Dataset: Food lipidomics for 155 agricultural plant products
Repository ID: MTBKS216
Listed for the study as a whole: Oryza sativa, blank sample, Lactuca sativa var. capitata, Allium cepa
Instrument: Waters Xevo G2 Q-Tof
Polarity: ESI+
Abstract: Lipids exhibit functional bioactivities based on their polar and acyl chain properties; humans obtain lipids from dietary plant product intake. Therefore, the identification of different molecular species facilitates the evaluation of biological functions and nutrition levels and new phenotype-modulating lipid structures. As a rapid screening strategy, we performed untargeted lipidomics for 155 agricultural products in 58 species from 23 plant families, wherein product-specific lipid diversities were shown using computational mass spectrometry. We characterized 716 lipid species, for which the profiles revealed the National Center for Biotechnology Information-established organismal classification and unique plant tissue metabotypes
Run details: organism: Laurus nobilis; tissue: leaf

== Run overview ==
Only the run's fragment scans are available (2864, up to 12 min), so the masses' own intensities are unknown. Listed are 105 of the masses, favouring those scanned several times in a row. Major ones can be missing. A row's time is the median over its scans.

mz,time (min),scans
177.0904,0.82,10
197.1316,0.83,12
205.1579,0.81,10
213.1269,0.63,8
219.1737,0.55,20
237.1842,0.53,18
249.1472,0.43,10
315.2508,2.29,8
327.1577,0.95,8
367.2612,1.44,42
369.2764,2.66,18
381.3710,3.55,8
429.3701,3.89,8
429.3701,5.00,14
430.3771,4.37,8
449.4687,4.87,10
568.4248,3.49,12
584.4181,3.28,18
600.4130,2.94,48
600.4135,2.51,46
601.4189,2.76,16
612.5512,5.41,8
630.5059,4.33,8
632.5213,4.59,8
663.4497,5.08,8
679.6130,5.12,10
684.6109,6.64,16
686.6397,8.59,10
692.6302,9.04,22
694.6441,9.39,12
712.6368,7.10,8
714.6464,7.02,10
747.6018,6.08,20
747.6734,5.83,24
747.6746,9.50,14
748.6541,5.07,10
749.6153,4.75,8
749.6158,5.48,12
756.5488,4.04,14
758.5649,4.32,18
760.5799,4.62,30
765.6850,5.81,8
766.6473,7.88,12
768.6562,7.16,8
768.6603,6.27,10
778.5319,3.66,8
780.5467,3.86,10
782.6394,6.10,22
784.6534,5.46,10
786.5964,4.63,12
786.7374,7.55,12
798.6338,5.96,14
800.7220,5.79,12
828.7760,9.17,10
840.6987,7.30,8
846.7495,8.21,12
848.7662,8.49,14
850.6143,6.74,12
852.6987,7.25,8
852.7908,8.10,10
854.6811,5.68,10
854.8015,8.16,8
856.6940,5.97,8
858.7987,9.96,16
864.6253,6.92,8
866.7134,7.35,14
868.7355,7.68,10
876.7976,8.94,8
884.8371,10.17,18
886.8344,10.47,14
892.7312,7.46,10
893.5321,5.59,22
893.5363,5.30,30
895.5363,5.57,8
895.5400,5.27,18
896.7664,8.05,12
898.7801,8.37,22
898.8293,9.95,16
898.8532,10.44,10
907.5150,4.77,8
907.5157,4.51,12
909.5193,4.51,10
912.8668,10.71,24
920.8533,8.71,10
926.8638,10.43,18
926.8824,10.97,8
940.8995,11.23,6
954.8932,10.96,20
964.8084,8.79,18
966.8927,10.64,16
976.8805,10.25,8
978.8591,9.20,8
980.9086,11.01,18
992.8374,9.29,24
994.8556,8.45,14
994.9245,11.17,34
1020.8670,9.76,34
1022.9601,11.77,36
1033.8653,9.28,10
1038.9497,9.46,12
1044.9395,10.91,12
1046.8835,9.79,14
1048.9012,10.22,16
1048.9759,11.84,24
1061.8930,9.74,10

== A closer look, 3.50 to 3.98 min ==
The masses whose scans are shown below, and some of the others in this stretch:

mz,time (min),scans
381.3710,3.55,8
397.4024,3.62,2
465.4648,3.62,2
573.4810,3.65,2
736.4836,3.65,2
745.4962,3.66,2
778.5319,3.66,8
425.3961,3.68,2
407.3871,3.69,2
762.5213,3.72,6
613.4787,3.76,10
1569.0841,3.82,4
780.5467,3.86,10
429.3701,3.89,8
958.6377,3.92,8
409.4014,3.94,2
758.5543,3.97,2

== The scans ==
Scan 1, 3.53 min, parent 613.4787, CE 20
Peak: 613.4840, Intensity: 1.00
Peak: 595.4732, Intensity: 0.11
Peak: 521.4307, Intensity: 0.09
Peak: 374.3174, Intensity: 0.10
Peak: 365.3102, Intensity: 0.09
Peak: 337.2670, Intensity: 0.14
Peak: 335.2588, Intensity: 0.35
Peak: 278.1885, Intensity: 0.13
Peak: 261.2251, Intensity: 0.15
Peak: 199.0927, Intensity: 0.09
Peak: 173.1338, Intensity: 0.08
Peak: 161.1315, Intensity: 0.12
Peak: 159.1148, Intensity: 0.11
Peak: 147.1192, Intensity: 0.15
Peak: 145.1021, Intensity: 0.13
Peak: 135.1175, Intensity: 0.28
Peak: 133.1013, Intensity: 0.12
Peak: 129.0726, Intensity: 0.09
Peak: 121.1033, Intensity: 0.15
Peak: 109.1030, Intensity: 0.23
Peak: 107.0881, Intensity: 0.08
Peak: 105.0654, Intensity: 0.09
Composition C39H65O5+; not identified further. This scan alone may not settle the call.

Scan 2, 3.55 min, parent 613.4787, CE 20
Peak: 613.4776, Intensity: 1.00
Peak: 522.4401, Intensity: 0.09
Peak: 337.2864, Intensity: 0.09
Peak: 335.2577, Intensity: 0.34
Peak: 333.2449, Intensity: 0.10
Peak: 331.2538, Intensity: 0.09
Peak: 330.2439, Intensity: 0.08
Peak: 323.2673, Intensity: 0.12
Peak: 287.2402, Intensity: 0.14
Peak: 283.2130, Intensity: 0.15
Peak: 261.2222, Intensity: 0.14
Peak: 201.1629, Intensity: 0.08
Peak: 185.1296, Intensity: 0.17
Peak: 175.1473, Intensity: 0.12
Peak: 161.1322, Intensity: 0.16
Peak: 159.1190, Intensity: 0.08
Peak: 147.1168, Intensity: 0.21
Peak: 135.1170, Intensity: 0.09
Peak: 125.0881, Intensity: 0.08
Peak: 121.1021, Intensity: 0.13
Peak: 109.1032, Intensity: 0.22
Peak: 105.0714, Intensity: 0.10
Ion formula probably C39H65O5+.

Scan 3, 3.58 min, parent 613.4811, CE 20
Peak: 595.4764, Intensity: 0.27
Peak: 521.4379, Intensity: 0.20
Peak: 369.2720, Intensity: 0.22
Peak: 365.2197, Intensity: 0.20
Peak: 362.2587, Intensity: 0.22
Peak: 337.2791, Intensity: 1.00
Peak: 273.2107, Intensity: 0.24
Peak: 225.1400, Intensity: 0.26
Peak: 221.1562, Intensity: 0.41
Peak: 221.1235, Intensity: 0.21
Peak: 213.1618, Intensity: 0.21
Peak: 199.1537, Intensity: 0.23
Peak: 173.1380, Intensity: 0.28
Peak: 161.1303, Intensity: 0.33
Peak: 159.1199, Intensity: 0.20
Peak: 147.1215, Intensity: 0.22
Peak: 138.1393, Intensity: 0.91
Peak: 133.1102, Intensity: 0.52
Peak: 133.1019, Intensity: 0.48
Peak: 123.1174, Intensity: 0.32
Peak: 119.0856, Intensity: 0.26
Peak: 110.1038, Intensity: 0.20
Mass differences fit H2O to 595.4764. Low-mass fragments fit 119.0856 C9H11+.

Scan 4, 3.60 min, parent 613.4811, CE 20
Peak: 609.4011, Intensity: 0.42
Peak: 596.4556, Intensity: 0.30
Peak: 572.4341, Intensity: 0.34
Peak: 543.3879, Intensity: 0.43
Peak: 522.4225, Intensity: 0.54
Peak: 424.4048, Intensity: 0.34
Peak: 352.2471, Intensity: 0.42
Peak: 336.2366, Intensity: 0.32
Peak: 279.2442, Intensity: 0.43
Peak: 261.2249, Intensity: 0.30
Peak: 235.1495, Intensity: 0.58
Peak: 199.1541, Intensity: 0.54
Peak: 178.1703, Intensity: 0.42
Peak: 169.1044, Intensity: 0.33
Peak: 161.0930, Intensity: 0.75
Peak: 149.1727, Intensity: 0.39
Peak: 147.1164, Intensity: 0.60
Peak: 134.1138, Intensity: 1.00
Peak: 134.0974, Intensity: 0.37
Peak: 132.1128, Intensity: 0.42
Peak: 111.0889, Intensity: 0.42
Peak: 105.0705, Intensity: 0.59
Composition C39H65O5+; not identified further. This scan alone may not settle the call. Some main peaks are unassigned, so the spectrum may be mixed.

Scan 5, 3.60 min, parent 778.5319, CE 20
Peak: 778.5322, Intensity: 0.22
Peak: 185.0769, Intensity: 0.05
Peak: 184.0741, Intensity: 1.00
Ion C44H77NO8P+, likely [M+H]+ of C44H76NO8P; structure open. (p = 0.81). Likely class: Glycerophospholipids.
Peaks: 184.0741 C5H15NO4P+; 778.5322 C44H77NO8P+ (precursor)

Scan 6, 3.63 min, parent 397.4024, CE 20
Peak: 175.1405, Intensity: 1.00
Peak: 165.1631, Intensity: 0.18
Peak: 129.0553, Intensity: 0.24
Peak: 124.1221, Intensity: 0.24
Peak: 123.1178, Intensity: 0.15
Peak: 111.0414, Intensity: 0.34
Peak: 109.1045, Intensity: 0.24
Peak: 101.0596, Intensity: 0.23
Low-mass fragments fit 129.0553 C6H9O3+.

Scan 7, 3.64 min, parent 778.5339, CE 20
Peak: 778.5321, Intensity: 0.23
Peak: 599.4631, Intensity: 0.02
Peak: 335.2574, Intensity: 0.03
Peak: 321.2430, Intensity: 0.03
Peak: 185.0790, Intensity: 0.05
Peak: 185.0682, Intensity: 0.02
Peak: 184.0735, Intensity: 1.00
Fragments are those of a phosphatidylcholine. Mass fits PC 36:6, C44H76NO8P, as [M+H]+.
Peaks: 184.0735 C5H15NO4P+; 778.5321 C44H77NO8P+ (precursor)

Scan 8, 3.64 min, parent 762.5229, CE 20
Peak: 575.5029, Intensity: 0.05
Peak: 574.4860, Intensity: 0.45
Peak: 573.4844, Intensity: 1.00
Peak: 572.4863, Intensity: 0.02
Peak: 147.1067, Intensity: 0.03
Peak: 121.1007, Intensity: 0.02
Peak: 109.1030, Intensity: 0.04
Composition C40H77NO10P+; not identified further. (p = 0.98). Likely class: Glycerophospholipids.
Peaks: 573.4844 C37H65O4+; 575.5029 C37H67O4+ (loss of C3H10NO6P)

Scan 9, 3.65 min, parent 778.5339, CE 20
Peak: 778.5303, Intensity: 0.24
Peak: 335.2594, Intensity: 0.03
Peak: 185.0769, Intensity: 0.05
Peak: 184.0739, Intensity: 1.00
Level 3: PC 36:6 | C44H76NO8P | [M+H]+.
Peaks: 184.0739 C5H15NO4P+; 778.5303 C44H77NO8P+ (precursor)

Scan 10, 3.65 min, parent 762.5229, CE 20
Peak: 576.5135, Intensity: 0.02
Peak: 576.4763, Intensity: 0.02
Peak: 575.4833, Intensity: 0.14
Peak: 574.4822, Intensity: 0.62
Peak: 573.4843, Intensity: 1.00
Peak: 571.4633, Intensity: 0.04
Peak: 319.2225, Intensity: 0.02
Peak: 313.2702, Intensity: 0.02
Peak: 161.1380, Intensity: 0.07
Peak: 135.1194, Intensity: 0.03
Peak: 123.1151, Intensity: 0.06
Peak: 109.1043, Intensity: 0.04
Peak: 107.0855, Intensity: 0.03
Composition C40H77NO10P+; not identified further. (p = 0.98). Likely class: Glycerophospholipids.
Peaks: 573.4843 C37H65O4+; 574.4822 C36H64NO4+

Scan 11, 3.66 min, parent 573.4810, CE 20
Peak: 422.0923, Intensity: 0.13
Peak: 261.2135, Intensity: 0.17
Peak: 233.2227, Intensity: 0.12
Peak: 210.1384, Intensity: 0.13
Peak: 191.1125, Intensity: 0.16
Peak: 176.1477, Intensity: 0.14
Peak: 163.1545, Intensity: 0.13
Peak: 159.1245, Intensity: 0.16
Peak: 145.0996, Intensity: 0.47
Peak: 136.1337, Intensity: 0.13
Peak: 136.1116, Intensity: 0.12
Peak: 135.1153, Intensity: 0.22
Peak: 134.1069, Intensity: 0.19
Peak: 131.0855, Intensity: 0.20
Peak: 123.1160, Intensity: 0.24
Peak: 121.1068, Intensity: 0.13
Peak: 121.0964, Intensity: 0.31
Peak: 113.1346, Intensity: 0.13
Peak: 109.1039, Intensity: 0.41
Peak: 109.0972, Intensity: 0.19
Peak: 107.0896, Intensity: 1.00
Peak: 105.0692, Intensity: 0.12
Ion formula probably C37H65O4+. This scan alone may not settle the call. Some main peaks are unassigned, so the spectrum may be mixed.

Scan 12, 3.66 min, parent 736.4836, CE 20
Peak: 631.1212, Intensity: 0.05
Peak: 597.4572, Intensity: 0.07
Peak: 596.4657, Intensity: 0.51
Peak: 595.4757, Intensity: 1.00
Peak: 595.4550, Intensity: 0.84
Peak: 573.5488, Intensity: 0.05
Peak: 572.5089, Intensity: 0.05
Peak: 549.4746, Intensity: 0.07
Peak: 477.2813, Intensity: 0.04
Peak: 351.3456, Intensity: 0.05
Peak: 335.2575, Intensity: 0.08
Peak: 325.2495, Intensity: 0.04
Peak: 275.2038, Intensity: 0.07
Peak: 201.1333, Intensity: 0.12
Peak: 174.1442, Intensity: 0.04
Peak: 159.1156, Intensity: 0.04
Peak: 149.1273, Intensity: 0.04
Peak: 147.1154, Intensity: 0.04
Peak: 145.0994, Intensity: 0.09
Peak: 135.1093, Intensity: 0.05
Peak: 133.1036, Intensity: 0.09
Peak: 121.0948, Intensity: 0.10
[M+H]+ of PE 36:6, C41H70NO8P (rule-based lipid annotation).
Peaks: 335.2575 C21H35O3+; 595.4757 C39H63O4+ (loss of C2H8NO4P)

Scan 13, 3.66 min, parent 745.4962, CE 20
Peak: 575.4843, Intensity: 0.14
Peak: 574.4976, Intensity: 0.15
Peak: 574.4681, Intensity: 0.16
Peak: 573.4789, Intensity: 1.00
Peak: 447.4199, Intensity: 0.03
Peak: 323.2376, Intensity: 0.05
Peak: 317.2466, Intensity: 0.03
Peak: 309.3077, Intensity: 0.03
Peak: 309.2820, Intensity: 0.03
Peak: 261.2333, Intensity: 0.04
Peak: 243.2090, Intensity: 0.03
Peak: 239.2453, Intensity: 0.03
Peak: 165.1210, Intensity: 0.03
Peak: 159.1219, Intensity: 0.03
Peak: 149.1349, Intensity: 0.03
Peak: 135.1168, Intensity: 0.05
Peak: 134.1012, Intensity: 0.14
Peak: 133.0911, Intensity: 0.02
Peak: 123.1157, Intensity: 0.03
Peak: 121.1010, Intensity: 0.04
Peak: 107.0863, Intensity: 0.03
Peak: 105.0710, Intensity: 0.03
Ion C40H74O10P+, likely [M+H]+ of C40H73O10P; structure open. (p = 0.92). Likely class: Glycerophospholipids.
Peaks: 323.2376 C23H31O+; 574.4976 C37H66O4+•

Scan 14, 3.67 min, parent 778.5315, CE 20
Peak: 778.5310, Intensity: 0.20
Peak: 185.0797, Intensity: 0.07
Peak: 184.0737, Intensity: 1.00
Lipid: PC 36:6 (C44H76NO8P, [M+H]+). Sum composition; the individual chains are not resolved.
Peaks: 184.0737 C5H15NO4P+; 778.5310 C44H77NO8P+ (precursor)

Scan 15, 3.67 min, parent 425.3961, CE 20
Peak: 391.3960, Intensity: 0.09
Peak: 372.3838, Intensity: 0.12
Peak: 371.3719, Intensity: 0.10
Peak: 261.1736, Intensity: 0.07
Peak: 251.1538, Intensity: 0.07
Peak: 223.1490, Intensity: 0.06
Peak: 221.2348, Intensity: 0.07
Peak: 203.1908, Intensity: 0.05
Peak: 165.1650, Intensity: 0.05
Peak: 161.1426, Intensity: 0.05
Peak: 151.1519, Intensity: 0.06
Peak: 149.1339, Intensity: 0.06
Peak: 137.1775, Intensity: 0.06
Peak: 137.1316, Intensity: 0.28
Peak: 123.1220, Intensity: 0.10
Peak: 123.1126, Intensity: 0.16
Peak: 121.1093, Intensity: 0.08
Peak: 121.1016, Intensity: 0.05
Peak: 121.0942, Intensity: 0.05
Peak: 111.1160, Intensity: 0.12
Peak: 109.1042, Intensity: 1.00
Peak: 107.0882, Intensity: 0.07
Low-mass fragments fit 165.1650 C12H21+, 111.1160 C8H15+.

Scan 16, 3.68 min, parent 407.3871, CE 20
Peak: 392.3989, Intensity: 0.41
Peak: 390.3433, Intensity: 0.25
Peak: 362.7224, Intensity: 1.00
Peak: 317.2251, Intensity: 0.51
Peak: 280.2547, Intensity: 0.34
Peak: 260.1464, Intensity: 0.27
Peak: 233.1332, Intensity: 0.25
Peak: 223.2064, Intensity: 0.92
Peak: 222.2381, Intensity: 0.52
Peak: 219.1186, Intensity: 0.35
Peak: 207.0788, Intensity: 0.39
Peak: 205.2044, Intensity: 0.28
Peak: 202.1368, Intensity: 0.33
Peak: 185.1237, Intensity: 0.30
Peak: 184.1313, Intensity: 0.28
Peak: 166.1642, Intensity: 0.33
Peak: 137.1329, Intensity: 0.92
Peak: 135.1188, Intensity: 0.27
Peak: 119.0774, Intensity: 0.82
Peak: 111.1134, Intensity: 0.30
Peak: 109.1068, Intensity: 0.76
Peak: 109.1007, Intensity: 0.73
Low-mass fragments fit 137.1329 C10H17+, 109.1007 C8H13+.

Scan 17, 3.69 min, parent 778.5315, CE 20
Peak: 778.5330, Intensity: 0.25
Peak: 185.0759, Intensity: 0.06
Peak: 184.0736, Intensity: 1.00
Ion C44H77NO8P+, likely [M+H]+ of C44H76NO8P; structure open. (p = 0.87). Likely class: Glycerophospholipids.
Peaks: 184.0736 C5H15NO4P+; 778.5330 C44H77NO8P+ (precursor)

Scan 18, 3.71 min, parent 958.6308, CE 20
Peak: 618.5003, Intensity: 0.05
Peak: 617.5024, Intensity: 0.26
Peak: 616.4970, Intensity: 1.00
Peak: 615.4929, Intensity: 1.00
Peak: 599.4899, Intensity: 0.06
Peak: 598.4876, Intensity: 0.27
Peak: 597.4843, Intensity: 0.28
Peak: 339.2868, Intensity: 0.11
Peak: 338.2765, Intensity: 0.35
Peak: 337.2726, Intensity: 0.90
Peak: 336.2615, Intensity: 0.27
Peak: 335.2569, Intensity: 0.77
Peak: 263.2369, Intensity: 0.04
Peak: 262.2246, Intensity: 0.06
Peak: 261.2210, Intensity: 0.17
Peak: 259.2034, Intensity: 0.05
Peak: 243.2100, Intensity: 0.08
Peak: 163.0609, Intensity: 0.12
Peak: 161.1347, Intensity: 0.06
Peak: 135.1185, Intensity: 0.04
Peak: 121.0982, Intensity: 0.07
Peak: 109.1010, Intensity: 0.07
A weak lead: PI 42:6, C51H87O13P, [M+NH4]+. The selected precursor is its M+2 isotope peak. (p = 0.61)

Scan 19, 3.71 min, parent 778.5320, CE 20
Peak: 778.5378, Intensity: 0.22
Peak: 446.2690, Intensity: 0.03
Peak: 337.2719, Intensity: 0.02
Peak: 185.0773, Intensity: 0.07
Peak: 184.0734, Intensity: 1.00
[M+H]+ of PC 36:6, C44H76NO8P (rule-based lipid annotation).
Peaks: 184.0734 C5H15NO4P+; 778.5378 C44H77NO8P+ (precursor)

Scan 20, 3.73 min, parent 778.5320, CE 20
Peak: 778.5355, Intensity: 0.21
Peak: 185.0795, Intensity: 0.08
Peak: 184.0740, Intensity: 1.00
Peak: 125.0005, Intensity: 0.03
PC 36:6, C44H76NO8P, [M+H]+; phosphatidylcholine by its class-specific fragments.
Peaks: 184.0740 C5H15NO4P+; 778.5355 C44H77NO8P+ (precursor)

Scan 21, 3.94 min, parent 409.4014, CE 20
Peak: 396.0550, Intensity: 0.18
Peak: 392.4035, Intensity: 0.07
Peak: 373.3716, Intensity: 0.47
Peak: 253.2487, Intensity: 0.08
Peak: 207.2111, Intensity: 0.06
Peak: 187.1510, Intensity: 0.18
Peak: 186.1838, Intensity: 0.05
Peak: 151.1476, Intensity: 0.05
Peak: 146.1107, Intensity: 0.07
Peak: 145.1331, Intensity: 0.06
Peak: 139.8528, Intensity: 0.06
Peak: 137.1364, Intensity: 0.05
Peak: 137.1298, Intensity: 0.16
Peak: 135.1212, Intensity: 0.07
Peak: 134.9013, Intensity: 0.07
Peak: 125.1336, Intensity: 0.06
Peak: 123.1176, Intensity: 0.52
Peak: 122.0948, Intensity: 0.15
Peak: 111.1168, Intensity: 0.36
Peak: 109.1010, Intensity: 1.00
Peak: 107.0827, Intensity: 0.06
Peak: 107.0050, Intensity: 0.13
Ion formula probably C27H53O2+. (p = 0.79).
Peaks: 109.1010 C8H13+; 111.1168 C8H15+; 125.1336 C9H17+; 151.1476 C11H19+; 207.2111 C15H27+

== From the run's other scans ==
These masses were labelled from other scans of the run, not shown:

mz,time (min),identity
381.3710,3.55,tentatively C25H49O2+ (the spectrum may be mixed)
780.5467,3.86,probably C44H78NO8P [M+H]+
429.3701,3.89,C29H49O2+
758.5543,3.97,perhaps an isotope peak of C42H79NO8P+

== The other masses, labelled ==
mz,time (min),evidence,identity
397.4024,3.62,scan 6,unassigned
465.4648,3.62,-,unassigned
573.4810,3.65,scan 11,tentatively C37H65O4+ (the spectrum may be mixed)
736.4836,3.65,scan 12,"PE 36:6, C41H70NO8P [M+H]+"
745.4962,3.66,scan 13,probably C40H73O10P [M+H]+
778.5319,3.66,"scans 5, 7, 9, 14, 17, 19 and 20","PC 36:6, C44H76NO8P [M+H]+"
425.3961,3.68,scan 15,unassigned
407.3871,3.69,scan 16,unassigned
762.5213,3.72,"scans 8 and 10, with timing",probably [M+NH4]+ of the molecule that gives 745.4962 (C40H73O10P)
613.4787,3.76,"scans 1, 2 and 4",probably C39H65O5+
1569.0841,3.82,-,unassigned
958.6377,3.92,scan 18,perhaps an isotope peak of C51H91NO13P+
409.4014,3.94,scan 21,tentatively C27H53O2+

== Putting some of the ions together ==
- At 3.66 min, 2 masses probably come from one molecule, C40H73O10P: 745.4962 [M+H]+ and 762.5213 [M+NH4]+.